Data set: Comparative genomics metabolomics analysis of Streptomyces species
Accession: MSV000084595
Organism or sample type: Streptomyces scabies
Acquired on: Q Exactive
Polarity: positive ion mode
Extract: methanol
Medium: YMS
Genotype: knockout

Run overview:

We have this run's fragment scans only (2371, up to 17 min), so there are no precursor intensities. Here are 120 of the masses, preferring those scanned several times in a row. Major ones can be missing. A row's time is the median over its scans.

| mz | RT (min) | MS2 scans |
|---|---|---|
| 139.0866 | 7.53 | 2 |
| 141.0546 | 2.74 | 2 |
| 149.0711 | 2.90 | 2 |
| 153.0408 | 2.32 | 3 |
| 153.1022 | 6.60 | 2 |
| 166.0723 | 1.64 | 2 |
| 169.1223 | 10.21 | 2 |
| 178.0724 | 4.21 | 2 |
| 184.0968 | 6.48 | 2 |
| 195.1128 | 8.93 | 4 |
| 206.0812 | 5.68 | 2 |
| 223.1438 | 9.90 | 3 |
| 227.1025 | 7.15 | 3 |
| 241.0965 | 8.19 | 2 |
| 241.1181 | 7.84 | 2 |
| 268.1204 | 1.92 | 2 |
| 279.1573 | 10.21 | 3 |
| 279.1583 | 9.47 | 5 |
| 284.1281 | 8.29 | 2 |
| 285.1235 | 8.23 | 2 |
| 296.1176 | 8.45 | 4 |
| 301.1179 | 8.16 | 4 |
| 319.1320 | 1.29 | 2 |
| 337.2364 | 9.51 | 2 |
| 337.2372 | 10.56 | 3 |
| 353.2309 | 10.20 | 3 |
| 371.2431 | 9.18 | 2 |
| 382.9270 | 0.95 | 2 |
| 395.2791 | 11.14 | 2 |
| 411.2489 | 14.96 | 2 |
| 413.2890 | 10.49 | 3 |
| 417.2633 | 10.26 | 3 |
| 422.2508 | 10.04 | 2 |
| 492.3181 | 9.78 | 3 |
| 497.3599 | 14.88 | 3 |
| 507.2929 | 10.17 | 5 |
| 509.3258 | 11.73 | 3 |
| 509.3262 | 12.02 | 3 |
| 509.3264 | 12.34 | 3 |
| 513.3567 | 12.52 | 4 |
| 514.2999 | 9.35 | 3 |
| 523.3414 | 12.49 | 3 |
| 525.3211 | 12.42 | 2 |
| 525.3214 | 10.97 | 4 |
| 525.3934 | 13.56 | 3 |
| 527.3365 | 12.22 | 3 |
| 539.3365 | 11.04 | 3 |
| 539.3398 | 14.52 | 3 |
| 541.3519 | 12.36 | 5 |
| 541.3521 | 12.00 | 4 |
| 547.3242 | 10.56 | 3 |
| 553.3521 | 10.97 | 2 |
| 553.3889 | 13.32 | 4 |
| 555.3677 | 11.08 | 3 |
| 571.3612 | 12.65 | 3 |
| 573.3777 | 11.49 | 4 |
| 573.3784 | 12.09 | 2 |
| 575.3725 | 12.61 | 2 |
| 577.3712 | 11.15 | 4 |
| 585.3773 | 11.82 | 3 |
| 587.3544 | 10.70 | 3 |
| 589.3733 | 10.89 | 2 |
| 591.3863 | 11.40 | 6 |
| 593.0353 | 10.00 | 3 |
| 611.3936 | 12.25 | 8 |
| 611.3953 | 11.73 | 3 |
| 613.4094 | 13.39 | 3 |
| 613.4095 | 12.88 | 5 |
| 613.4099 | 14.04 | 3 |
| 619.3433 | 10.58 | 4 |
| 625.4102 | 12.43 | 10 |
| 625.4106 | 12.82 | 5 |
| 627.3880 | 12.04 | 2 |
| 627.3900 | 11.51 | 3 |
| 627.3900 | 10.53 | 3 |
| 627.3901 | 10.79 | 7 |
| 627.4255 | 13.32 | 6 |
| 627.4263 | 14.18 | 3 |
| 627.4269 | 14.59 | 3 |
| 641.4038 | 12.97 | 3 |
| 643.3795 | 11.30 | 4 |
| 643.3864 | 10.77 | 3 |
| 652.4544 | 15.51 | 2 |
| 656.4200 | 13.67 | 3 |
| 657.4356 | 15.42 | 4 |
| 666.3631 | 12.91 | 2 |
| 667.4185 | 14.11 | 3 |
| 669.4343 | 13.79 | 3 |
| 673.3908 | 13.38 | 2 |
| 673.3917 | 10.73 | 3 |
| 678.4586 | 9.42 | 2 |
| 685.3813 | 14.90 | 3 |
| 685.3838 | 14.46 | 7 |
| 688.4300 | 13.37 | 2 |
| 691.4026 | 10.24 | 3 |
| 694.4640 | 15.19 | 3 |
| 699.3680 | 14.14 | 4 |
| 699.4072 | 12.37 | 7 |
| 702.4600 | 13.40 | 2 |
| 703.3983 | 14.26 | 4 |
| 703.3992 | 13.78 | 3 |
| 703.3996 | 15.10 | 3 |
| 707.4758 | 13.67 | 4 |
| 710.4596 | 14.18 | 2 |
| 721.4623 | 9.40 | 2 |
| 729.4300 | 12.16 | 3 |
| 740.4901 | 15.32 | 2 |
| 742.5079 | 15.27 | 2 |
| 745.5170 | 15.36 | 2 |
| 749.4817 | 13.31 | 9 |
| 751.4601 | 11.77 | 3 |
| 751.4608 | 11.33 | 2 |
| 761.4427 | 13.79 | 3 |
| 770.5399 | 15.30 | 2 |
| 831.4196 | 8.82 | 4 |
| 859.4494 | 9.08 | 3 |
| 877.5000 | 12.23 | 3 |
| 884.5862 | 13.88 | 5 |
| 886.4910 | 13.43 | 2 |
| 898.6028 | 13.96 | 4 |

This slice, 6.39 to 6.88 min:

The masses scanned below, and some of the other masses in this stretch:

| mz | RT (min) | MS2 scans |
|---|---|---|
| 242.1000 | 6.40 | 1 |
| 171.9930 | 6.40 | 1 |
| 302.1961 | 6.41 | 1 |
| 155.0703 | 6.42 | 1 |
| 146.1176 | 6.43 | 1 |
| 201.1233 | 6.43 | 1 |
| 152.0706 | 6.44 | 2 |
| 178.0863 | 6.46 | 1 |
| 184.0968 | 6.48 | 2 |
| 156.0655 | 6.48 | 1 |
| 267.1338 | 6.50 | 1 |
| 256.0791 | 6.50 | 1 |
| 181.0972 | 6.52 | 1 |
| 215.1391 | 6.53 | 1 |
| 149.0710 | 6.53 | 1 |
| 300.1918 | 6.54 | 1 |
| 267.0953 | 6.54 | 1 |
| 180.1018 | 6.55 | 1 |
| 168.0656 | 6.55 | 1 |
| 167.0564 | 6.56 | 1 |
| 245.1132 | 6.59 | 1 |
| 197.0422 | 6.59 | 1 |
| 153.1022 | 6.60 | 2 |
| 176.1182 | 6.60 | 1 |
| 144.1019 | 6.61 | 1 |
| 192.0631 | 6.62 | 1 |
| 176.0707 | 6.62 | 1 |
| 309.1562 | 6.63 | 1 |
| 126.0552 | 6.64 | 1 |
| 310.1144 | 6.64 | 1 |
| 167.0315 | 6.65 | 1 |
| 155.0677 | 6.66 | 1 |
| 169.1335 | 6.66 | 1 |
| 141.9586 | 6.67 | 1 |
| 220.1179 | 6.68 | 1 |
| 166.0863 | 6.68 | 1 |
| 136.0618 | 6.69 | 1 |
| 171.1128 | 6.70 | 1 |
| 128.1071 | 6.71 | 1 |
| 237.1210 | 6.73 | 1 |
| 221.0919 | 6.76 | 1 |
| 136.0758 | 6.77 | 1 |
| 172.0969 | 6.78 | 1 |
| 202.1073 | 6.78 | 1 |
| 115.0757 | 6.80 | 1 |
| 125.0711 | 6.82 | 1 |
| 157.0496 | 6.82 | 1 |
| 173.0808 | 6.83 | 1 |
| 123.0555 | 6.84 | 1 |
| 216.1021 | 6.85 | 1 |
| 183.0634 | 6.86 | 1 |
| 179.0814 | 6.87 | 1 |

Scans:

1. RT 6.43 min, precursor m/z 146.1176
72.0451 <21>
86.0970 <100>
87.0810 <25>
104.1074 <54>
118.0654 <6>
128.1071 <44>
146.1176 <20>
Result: Ion formula C7H16NO2+; adduct and structure open.
Annotated peaks: 72.0451 C3H6NO+ (C4H10O lost); 86.0970 C5H12N+ (C2H4O2 lost); 87.0810 C5H11O+ (C2H5NO lost); 104.1074 C5H14NO+ (C2H2O lost); 128.1071 C7H14NO+ (H2O lost); 146.1176 precursor

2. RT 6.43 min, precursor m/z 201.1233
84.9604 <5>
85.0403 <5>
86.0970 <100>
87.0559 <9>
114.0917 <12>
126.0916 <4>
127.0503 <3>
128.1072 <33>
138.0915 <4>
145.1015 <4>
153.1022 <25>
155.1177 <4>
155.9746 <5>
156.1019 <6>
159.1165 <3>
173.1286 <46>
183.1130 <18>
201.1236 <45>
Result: Ion formula C9H17N2O3+; adduct and structure open.
Annotated peaks: 85.0403 C3H5N2O+ (C6H12O2 lost); 86.0970 C5H12N+ (C4H5NO3 lost); 87.0559 C3H7N2O+ (C6H10O2 lost); 114.0917 C6H12NO+ (C3H5NO2 lost); 126.0916 C7H12NO+ (C2H5NO2 lost); 128.1072 C7H14NO+ (C2H3NO2 lost); 138.0915 C8H12NO+ (CH5NO2 lost); 153.1022 C8H13N2O+ (CH4O2 lost); 155.1177 C8H15N2O+ (CH2O2 lost); 156.1019 C8H14NO2+ (CH3NO lost); 173.1286 C8H17N2O2+ (CO lost); 183.1130 C9H15N2O2+ (H2O lost); 201.1236 precursor

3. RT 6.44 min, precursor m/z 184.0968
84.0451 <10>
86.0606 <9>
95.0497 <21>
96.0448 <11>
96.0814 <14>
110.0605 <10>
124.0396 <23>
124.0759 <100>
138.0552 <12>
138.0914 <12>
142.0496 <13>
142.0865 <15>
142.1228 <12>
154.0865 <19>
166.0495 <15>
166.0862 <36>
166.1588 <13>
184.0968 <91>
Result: Ion formula C9H14NO3+; adduct and structure open.
Annotated peaks: 84.0451 C4H6NO+ (C5H8O2 lost); 86.0606 C4H8NO+ (C5H6O2 lost); 95.0497 C6H7O+ (C3H7NO2 lost); 96.0448 C5H6NO+ (C4H8O2 lost); 96.0814 C6H10N+ (C3H4O3 lost); 110.0605 C6H8NO+ (C3H6O2 lost); 124.0396 C6H6NO2+ (C3H8O lost); 124.0759 C7H10NO+ (C2H4O2 lost); 138.0552 C7H8NO2+ (C2H6O lost); 138.0914 C8H12NO+ (CH2O2 lost); 142.0496 C6H8NO3+ (C3H6 lost); 142.0865 C7H12NO2+ (C2H2O lost); 154.0865 C8H12NO2+ (CH2O lost); 166.0862 C9H12NO2+ (H2O lost); 184.0968 precursor

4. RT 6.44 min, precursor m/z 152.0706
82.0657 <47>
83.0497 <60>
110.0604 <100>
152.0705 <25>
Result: Ion formula C8H10NO2+; adduct and structure open.
Annotated peaks: 82.0657 C5H8N+ (C3H2O2 lost); 83.0497 C5H7O+ (C3H3NO lost); 110.0604 C6H8NO+ (C2H2O lost); 152.0705 precursor

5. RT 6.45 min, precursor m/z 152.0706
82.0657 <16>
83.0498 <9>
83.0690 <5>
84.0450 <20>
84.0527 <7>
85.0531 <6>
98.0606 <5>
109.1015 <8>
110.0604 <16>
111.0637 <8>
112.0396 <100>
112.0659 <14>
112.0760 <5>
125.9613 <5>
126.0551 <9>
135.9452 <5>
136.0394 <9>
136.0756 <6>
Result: Ion formula C8H10NO2+; adduct and structure open.
Annotated peaks: 82.0657 C5H8N+ (C3H2O2 lost); 83.0498 C5H7O+ (C3H3NO lost); 84.0450 C4H6NO+ (C4H4O lost); 98.0606 C5H8NO+ (C3H2O lost); 110.0604 C6H8NO+ (C2H2O lost); 112.0396 C5H6NO2+ (C3H4 lost); 126.0551 C6H8NO2+ (C2H2 lost); 136.0394 C7H6NO2+ (CH4 lost)

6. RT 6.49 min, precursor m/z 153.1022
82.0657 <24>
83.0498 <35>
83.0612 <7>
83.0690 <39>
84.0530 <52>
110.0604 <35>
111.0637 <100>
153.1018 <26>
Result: Ion formula C8H13N2O+; adduct and structure open. A better scan would help confirm this. Some main peaks are unassigned, so the spectrum may be mixed.

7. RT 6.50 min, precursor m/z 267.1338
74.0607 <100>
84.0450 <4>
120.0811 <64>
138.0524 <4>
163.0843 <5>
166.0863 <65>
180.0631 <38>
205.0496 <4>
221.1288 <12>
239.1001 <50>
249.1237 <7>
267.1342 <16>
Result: Likely formula C13H18N2O4 ([M+H]+, ion C13H19N2O4+).
Chance of each structure for C13H18N2O4 [M+H]+: H-Thr-Phe-OH, CC(O)C(N)C(=O)NC(Cc1ccccc1)C(=O)O 10%; something else 90%
Annotated peaks: 74.0607 C3H8NO+ (C10H11NO3 lost); 120.0811 C8H10N+ (C5H9NO4 lost); 166.0863 C9H12NO2+ (C4H7NO2 lost); 221.1288 C12H17N2O2+ (CH2O2 lost); 249.1237 C13H17N2O3+ (H2O lost); 267.1342 precursor

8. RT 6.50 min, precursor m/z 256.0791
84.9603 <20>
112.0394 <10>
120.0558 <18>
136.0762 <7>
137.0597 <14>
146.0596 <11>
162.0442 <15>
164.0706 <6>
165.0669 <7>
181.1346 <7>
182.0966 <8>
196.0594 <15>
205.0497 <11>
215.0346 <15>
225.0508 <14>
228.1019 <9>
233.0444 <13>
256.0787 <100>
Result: Tentative composition C9H15NNaO6+. This ion alone may not settle the call.

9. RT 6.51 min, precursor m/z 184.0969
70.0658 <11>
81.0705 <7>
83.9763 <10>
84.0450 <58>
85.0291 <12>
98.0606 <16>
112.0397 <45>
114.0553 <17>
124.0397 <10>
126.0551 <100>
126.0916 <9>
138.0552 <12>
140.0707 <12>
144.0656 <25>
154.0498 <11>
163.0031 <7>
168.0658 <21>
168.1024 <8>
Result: Ion formula C9H14NO3+; adduct and structure open.
Annotated peaks: 70.0658 C4H8N+ (C5H6O3 lost); 81.0705 C6H9+ (C3H5NO3 lost); 84.0450 C4H6NO+ (C5H8O2 lost); 85.0291 C4H5O2+ (C5H9NO lost); 98.0606 C5H8NO+ (C4H6O2 lost); 112.0397 C5H6NO2+ (C4H8O lost); 114.0553 C5H8NO2+ (C4H6O lost); 124.0397 C6H6NO2+ (C3H8O lost); 126.0551 C6H8NO2+ (C3H6O lost); 126.0916 C7H12NO+ (C2H2O2 lost); 138.0552 C7H8NO2+ (C2H6O lost); 140.0707 C7H10NO2+ (C2H4O lost); 144.0656 C6H10NO3+ (C3H4 lost); 154.0498 C7H8NO3+ (C2H6 lost); 168.0658 C8H10NO3+ (CH4 lost)

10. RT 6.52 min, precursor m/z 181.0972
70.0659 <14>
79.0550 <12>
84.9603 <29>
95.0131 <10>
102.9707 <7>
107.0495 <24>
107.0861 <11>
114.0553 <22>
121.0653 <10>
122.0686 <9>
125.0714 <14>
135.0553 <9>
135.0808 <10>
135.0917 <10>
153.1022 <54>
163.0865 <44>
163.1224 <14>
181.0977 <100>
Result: Ion formula C9H13N2O2+; adduct and structure open.
Annotated peaks: 70.0659 C4H8N+ (C5H5NO2 lost); 79.0550 C6H7+ (C3H6N2O2 lost); 95.0131 C5H3O2+ (C4H10N2 lost); 107.0495 C7H7O+ (C2H6N2O lost); 107.0861 C8H11+ (CH2N2O2 lost); 114.0553 C5H8NO2+ (C4H5N lost); 121.0653 C8H9O+ (CH4N2O lost); 125.0714 C6H9N2O+ (C3H4O lost); 135.0553 C7H7N2O+ (C2H6O lost); 135.0917 C8H11N2+ (CH2O2 lost); 153.1022 C8H13N2O+ (CO lost); 163.0865 C9H11N2O+ (H2O lost); 181.0977 precursor

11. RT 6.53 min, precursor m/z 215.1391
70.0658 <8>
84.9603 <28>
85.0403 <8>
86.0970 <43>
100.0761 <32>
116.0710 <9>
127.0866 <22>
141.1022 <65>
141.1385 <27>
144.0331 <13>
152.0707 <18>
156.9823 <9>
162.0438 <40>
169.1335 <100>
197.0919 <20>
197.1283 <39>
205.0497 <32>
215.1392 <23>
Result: Ion formula C10H19N2O3+; adduct and structure open.
Chance of each structure for C10H18N2O3 [M+H]+: 3-butan-2-yl-6-(1-hydroxyethyl)piperazine-2,5-dione, CCC(C)C1NC(=O)C(C(C)O)NC1=O (in silico) 5%; CC(C)CC1NC(=O)C(C(C)O)NC1=O 5%; something else 90%
Annotated peaks: 70.0658 C4H8N+ (C6H11NO3 lost); 85.0403 C3H5N2O+ (C7H14O2 lost); 86.0970 C5H12N+ (C5H7NO3 lost); 100.0761 C5H10NO+ (C5H9NO2 lost); 116.0710 C5H10NO2+ (C5H9NO lost); 127.0866 C6H11N2O+ (C4H8O2 lost); 141.1022 C7H13N2O+ (C3H6O2 lost); 141.1385 C8H17N2+ (C2H2O3 lost); 152.0707 C8H10NO2+; 169.1335 C9H17N2O+ (CH2O2 lost); 197.1283 C10H17N2O2+ (H2O lost); 215.1392 precursor

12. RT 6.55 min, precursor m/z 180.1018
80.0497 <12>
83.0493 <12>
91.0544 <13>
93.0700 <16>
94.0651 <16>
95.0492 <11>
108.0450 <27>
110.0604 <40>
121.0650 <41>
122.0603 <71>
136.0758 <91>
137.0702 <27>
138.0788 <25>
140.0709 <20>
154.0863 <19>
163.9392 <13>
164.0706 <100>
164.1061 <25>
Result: Ion formula C10H14NO2+; adduct and structure open.
Annotated peaks: 80.0497 C5H6N+ (C5H8O2 lost); 83.0493 C5H7O+ (C5H7NO lost); 91.0544 C7H7+ (C3H7NO2 lost); 93.0700 C7H9+ (C3H5NO2 lost); 94.0651 C6H8N+ (C4H6O2 lost); 95.0492 C6H7O+ (C4H7NO lost); 108.0450 C6H6NO+ (C4H8O lost); 110.0604 C6H8NO+ (C4H6O lost); 121.0650 C8H9O+ (C2H5NO lost); 122.0603 C7H8NO+ (C3H6O lost); 136.0758 C8H10NO+ (C2H4O lost); 140.0709 C7H10NO2+ (C3H4 lost); 154.0863 C8H12NO2+ (C2H2 lost); 164.0706 C9H10NO2+ (CH4 lost)

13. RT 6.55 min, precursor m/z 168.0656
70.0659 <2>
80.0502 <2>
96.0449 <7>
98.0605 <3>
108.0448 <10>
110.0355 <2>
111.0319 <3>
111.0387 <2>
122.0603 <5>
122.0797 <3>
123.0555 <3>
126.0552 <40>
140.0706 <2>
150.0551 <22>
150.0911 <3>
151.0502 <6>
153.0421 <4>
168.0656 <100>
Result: Ion formula C8H10NO3+; adduct and structure open.
Annotated peaks: 70.0659 C4H8N+ (C4H2O3 lost); 80.0502 C5H6N+ (C3H4O3 lost); 96.0449 C5H6NO+ (C3H4O2 lost); 98.0605 C5H8NO+ (C3H2O2 lost); 108.0448 C6H6NO+ (C2H4O2 lost); 122.0603 C7H8NO+ (CH2O2 lost); 126.0552 C6H8NO2+ (C2H2O lost); 140.0706 C7H10NO2+ (CO lost); 150.0551 C8H8NO2+ (H2O lost); 153.0421 C7H7NO3+•; 168.0656 precursor

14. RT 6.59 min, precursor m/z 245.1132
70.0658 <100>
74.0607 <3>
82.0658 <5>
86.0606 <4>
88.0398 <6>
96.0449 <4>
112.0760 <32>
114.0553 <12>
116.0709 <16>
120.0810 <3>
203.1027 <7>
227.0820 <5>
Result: Likely formula C10H16N2O5 ([M+H]+, ion C10H17N2O5+).
Chance of each structure for C10H16N2O5 [M+H]+: CC(=O)N1CCCC1C(=O)NC(CO)C(=O)O (in silico) 9%; Prolylglutamic acid, O=C(O)CCC(NC(=O)C1CCCN1)C(=O)O 3%; something else 88%
Annotated peaks: 70.0658 C4H8N+ (C6H9NO5 lost); 82.0658 C5H8N+ (C5H9NO5 lost); 86.0606 C4H8NO+ (C6H9NO4 lost); 88.0398 C3H6NO2+ (C7H11NO3 lost); 112.0760 C6H10NO+ (C4H7NO4 lost); 114.0553 C5H8NO2+ (C5H9NO3 lost); 116.0709 C5H10NO2+ (C5H7NO3 lost); 203.1027 C8H15N2O4+ (C2H2O lost)

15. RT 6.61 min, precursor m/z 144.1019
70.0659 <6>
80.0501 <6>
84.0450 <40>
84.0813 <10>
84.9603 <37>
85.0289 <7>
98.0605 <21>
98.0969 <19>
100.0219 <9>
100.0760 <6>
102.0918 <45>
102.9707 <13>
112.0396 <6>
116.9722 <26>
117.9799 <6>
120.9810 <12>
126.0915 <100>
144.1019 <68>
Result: Ion formula C7H14NO2+; adduct and structure open.
Annotated peaks: 70.0659 C4H8N+ (C3H6O2 lost); 80.0501 C5H6N+; 84.0450 C4H6NO+ (C3H8O lost); 84.0813 C5H10N+ (C2H4O2 lost); 85.0289 C4H5O2+ (C3H9N lost); 98.0605 C5H8NO+ (C2H6O lost); 98.0969 C6H12N+ (CH2O2 lost); 100.0760 C5H10NO+ (C2H4O lost); 102.0918 C5H12NO+ (C2H2O lost); 126.0915 C7H12NO+ (H2O lost); 144.1019 precursor

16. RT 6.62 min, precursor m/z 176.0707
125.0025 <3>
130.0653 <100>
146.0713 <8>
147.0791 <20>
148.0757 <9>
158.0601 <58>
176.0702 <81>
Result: Likely formula C10H9NO2 ([M+H]+, ion C10H10NO2+).
Annotated peaks: 130.0653 C9H8N+ (CH2O2 lost); 148.0757 C9H10NO+ (CO lost); 158.0601 C10H8NO+ (H2O lost); 176.0702 precursor

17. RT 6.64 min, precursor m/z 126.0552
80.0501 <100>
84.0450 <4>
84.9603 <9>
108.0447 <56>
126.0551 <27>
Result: Ion formula C6H8NO2+; adduct and structure open.
Annotated peaks: 80.0501 C5H6N+ (CH2O2 lost); 84.0450 C4H6NO+ (C2H2O lost); 108.0447 C6H6NO+ (H2O lost); 126.0551 precursor

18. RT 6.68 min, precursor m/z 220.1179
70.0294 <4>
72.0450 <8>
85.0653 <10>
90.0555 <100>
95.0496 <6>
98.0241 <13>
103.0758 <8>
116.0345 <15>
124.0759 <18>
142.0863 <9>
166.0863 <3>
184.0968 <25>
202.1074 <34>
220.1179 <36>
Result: [M+H]+, C9H17NO5, CC(C)(CO)C(O)C(=O)NCCC(=O)O, pantothenic acid [level 2].
Annotated peaks: 70.0294 C3H4NO+ (C6H14O4 lost); 72.0450 C3H6NO+ (C6H12O4 lost); 85.0653 C5H9O+ (C4H9NO4 lost); 90.0555 C3H8NO2+ (C6H10O3 lost); 95.0496 C6H7O+; 98.0241 C4H4NO2+; 103.0758 C5H11O2+ (*C(O)C(C)(C)CO); 116.0345 C4H6NO3+ (*C(=O)NCCC(=O)O); 124.0759 C7H10NO+; 142.0863 C7H12NO2+ (C2H6O3 lost); 166.0863 C9H12NO2+ (3 H2O lost); 184.0968 C9H14NO3+ (2 H2O lost); 202.1074 C9H16NO4+ (H2O lost); 220.1179 precursor

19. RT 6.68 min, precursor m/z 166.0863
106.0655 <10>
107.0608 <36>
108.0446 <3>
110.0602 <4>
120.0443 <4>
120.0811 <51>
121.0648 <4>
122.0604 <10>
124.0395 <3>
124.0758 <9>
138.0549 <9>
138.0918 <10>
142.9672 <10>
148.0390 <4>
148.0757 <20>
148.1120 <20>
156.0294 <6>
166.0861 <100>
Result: Ion formula C9H12NO2+; adduct and structure open. Possibly formed in the source.
Annotated peaks: 106.0655 C7H8N+ (C2H4O2 lost); 108.0446 C6H6NO+ (C3H6O lost); 110.0602 C6H8NO+ (C3H4O lost); 120.0443 C7H6NO+ (C2H6O lost); 120.0811 C8H10N+ (CH2O2 lost); 121.0648 C8H9O+ (CH3NO lost); 122.0604 C7H8NO+ (C2H4O lost); 124.0395 C6H6NO2+ (C3H6 lost); 124.0758 C7H10NO+ (C2H2O lost); 138.0549 C7H8NO2+ (C2H4 lost); 138.0918 C8H12NO+ (CO lost); 148.0757 C9H10NO+ (H2O lost); 166.0861 precursor

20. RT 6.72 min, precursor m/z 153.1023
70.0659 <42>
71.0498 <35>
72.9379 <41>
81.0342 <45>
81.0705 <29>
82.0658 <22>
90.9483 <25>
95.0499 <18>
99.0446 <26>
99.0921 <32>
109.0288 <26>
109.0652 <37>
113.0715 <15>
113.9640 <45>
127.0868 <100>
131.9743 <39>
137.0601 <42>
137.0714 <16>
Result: Ion formula C8H13N2O+; adduct and structure open.
Annotated peaks: 70.0659 C4H8N+ (C4H5NO lost); 71.0498 C4H7O+ (C4H6N2 lost); 81.0342 C5H5O+ (C3H8N2 lost); 81.0705 C6H9+ (C2H4N2O lost); 82.0658 C5H8N+ (C3H5NO lost); 95.0499 C6H7O+ (C2H6N2 lost); 99.0921 C5H11N2+ (C3H2O lost); 109.0652 C7H9O+ (CH4N2 lost); 113.0715 C5H9N2O+ (C3H4 lost); 127.0868 C6H11N2O+ (C2H2 lost); 137.0714 C7H9N2O+ (CH4 lost)

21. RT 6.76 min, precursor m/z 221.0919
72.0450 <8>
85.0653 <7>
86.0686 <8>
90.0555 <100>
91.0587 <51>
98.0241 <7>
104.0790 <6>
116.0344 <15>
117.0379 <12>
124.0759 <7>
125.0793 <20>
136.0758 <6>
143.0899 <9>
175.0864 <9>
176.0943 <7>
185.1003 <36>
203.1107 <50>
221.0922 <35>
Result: Tentative composition C11H13N2O3+. The call may need more than this one scan.

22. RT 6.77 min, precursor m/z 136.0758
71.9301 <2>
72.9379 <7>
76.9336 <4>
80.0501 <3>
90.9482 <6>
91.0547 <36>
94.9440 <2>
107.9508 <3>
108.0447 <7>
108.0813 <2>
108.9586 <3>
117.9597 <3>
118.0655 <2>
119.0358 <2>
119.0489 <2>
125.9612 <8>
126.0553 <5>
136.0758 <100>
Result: Ion formula C8H10NO+; adduct and structure open.
Annotated peaks: 80.0501 C5H6N+ (C3H4O lost); 91.0547 C7H7+ (CH3NO lost); 108.0447 C6H6NO+ (C2H4 lost); 108.0813 C7H10N+ (CO lost); 118.0655 C8H8N+ (H2O lost); 119.0489 C8H7O+ (NH3 lost); 136.0758 precursor

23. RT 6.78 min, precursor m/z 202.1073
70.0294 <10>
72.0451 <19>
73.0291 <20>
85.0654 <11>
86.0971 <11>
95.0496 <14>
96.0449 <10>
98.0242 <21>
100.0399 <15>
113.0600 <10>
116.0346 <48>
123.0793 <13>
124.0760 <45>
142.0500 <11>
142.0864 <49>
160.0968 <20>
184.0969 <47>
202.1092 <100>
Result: [M+H-H2O]+, C9H17NO5, C(C)(C)(CO)C(O)C(=O)NCCC(=O)O, pantothenic acid [level 2].
Annotated peaks: 70.0294 C3H4NO+ (C6H12O3 lost); 72.0451 C3H6NO+ (C6H10O3 lost); 73.0291 C3H5O2+ (C6H11NO2 lost); 85.0654 C5H9O+ (C4H7NO3 lost); 86.0971 C5H12N+ (C4H4O4 lost); 95.0496 C6H7O+ (C3H9NO3 lost); 98.0242 C4H4NO2+ (C5H12O2 lost); 100.0399 C4H6NO2+ (C5H10O2 lost); 113.0600 C6H9O2+ (C3H7NO2 lost); 116.0346 C4H6NO3+ (*C(=O)NCCC(=O)O); 124.0760 C7H10NO+ (C2H6O3 lost); 142.0864 C7H12NO2+ (C2H4O2 lost); 160.0968 C7H14NO3+ (C2H2O lost); 184.0969 C9H14NO3+ (H2O lost); 202.1092 precursor

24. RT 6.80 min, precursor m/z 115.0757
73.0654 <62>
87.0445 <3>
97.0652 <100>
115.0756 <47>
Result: Likely formula C6H10O2 ([M+H]+, ion C6H11O2+).
Chance of each structure for C6H10O2 [M+H]+: 5-Hexanolide, CC1CCCC(=O)O1 18%; 3-hexenoic acid, CCC=CCC(=O)O 8%; Hexane-2,5-dione, CC(=O)CCC(C)=O 4%; 4-ethyl-4-methyloxetan-2-one, CCC1(C)CC(=O)O1 3%; Gamma-Caprolactone, CCC1CCC(=O)O1 3%; something else 64%
Annotated peaks: 73.0654 C4H9O+ (C2H2O lost); 97.0652 C6H9O+ (H2O lost); 115.0756 precursor

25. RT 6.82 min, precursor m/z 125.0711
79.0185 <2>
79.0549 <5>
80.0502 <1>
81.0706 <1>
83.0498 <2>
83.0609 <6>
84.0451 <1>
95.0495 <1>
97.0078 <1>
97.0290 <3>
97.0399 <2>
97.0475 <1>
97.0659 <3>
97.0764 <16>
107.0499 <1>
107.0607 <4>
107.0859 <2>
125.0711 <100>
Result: Ion formula C6H9N2O+; adduct and structure open.
Annotated peaks: 79.0185 C5H3O+ (CH6N2 lost); 80.0502 C5H6N+ (CH3NO lost); 83.0498 C5H7O+ (CH2N2 lost); 83.0609 C4H7N2+ (C2H2O lost); 84.0451 C4H6NO+ (C2H3N lost); 97.0399 C4H5N2O+ (C2H4 lost); 97.0764 C5H9N2+ (CO lost); 107.0607 C6H7N2+ (H2O lost); 125.0711 precursor

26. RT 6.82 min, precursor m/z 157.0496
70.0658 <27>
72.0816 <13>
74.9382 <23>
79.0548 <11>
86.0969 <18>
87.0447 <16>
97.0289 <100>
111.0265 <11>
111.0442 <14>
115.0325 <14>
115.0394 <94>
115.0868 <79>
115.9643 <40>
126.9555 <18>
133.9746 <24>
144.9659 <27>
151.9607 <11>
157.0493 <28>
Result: Losses from the precursor: C2H2O to 115.0394, CH2O2 to 111.0442, C2H4O2 to 97.0289. By mass alone: 115.0394 C5H7O3+, 111.0442 C6H7O2+, 97.0289 C5H5O2+, 87.0447 C4H7O2+, 79.0548 C6H7+.

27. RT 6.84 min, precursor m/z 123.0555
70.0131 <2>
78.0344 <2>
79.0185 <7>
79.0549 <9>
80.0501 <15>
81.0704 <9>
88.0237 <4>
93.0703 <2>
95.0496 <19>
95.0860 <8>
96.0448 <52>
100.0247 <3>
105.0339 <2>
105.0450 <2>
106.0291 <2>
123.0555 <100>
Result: Likely formula C6H6N2O ([M+H]+, ion C6H7N2O+). Likely class: Pyridines and derivatives.
Chance of each structure for C6H6N2O [M+H]+: Nicotinamide, NC(=O)c1cccnc1 25%; Picolinamide, NC(=O)c1ccccn1 11%; something else 64%
Annotated peaks: 79.0185 C5H3O+ (CH4N2 lost); 80.0501 C5H6N+ (HNCO lost); 96.0448 C5H6NO+ (HCN lost); 123.0555 precursor

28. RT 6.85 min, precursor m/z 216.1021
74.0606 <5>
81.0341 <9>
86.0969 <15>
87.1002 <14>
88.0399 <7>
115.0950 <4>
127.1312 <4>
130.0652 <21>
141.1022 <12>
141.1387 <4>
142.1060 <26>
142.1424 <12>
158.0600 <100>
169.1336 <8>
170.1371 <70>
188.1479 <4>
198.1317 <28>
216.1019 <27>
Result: Ion formula C13H14NO2+; adduct and structure open.

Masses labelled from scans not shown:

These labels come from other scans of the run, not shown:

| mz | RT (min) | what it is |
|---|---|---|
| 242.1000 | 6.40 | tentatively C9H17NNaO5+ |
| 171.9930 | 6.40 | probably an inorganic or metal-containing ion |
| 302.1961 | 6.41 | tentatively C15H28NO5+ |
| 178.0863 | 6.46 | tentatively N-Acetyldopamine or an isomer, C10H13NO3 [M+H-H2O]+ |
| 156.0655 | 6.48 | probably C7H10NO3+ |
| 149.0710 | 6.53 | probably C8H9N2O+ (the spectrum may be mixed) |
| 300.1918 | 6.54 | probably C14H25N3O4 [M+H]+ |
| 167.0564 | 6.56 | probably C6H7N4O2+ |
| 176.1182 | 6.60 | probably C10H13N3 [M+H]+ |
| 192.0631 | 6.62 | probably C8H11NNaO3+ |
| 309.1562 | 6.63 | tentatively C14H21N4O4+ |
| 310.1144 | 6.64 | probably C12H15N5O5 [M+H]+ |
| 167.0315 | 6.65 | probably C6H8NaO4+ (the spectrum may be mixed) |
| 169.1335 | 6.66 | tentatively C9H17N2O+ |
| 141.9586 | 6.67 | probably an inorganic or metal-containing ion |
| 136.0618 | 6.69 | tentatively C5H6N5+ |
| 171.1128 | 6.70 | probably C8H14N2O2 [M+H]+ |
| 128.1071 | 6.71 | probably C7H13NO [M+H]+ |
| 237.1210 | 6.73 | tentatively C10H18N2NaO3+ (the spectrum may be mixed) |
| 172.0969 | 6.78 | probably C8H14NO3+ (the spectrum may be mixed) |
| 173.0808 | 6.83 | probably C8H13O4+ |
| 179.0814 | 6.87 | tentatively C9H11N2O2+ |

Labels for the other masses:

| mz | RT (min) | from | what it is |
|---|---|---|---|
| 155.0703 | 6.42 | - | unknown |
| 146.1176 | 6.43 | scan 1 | C7H16NO2+ |
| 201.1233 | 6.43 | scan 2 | C9H17N2O3+ |
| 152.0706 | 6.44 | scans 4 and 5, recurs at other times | C8H10NO2+ (perhaps background, or a peak's tail) |
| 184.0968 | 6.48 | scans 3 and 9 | C9H14NO3+ |
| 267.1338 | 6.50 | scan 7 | probably C13H18N2O4 [M+H]+ |
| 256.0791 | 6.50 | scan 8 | tentatively C9H15NNaO6+ |
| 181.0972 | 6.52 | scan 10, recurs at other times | C9H13N2O2+ (perhaps background, or a peak's tail) |
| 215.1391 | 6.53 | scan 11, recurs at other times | C10H19N2O3+ (perhaps background, or a peak's tail) |
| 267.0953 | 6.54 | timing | probably [M+Na]+ of the molecule that gives 245.1132 (C10H16N2O5) |
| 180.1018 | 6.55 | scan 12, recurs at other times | C10H14NO2+ (perhaps background, or a peak's tail) |
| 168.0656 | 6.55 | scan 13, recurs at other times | C8H10NO3+ (perhaps background, or a peak's tail) |
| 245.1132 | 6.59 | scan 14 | probably C10H16N2O5 [M+H]+ |
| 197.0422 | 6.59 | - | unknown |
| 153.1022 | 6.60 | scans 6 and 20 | probably C8H13N2O+ (the spectrum may be mixed) |
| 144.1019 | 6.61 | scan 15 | C7H14NO2+ |
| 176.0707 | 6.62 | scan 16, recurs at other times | probably C10H9NO2 [M+H]+ (perhaps background, or a peak's tail) |
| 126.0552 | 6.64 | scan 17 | C6H8NO2+ |
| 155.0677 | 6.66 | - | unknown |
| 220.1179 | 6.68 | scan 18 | putatively pantothenic acid, C9H17NO5 [M+H]+ |
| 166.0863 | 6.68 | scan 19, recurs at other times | C9H12NO2+ (perhaps background, or a peak's tail) |
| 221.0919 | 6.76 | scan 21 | tentatively C11H13N2O3+ |
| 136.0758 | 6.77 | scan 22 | C8H10NO+ |
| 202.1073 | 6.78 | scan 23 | putatively pantothenic acid, C9H17NO5 [M+H-H2O]+ |
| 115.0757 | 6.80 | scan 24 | probably C6H10O2 [M+H]+ |
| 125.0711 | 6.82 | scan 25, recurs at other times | C6H9N2O+ (perhaps background, or a peak's tail) |
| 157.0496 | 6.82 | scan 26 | unknown |
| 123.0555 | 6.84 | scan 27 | probably C6H6N2O [M+H]+ |
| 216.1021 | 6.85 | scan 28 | probably C13H14NO2+ |
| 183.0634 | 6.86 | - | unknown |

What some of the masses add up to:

- At 6.59 min, 2 masses probably come from one molecule, C10H16N2O5: 245.1132 [M+H]+ and 267.0953 [M+Na]+.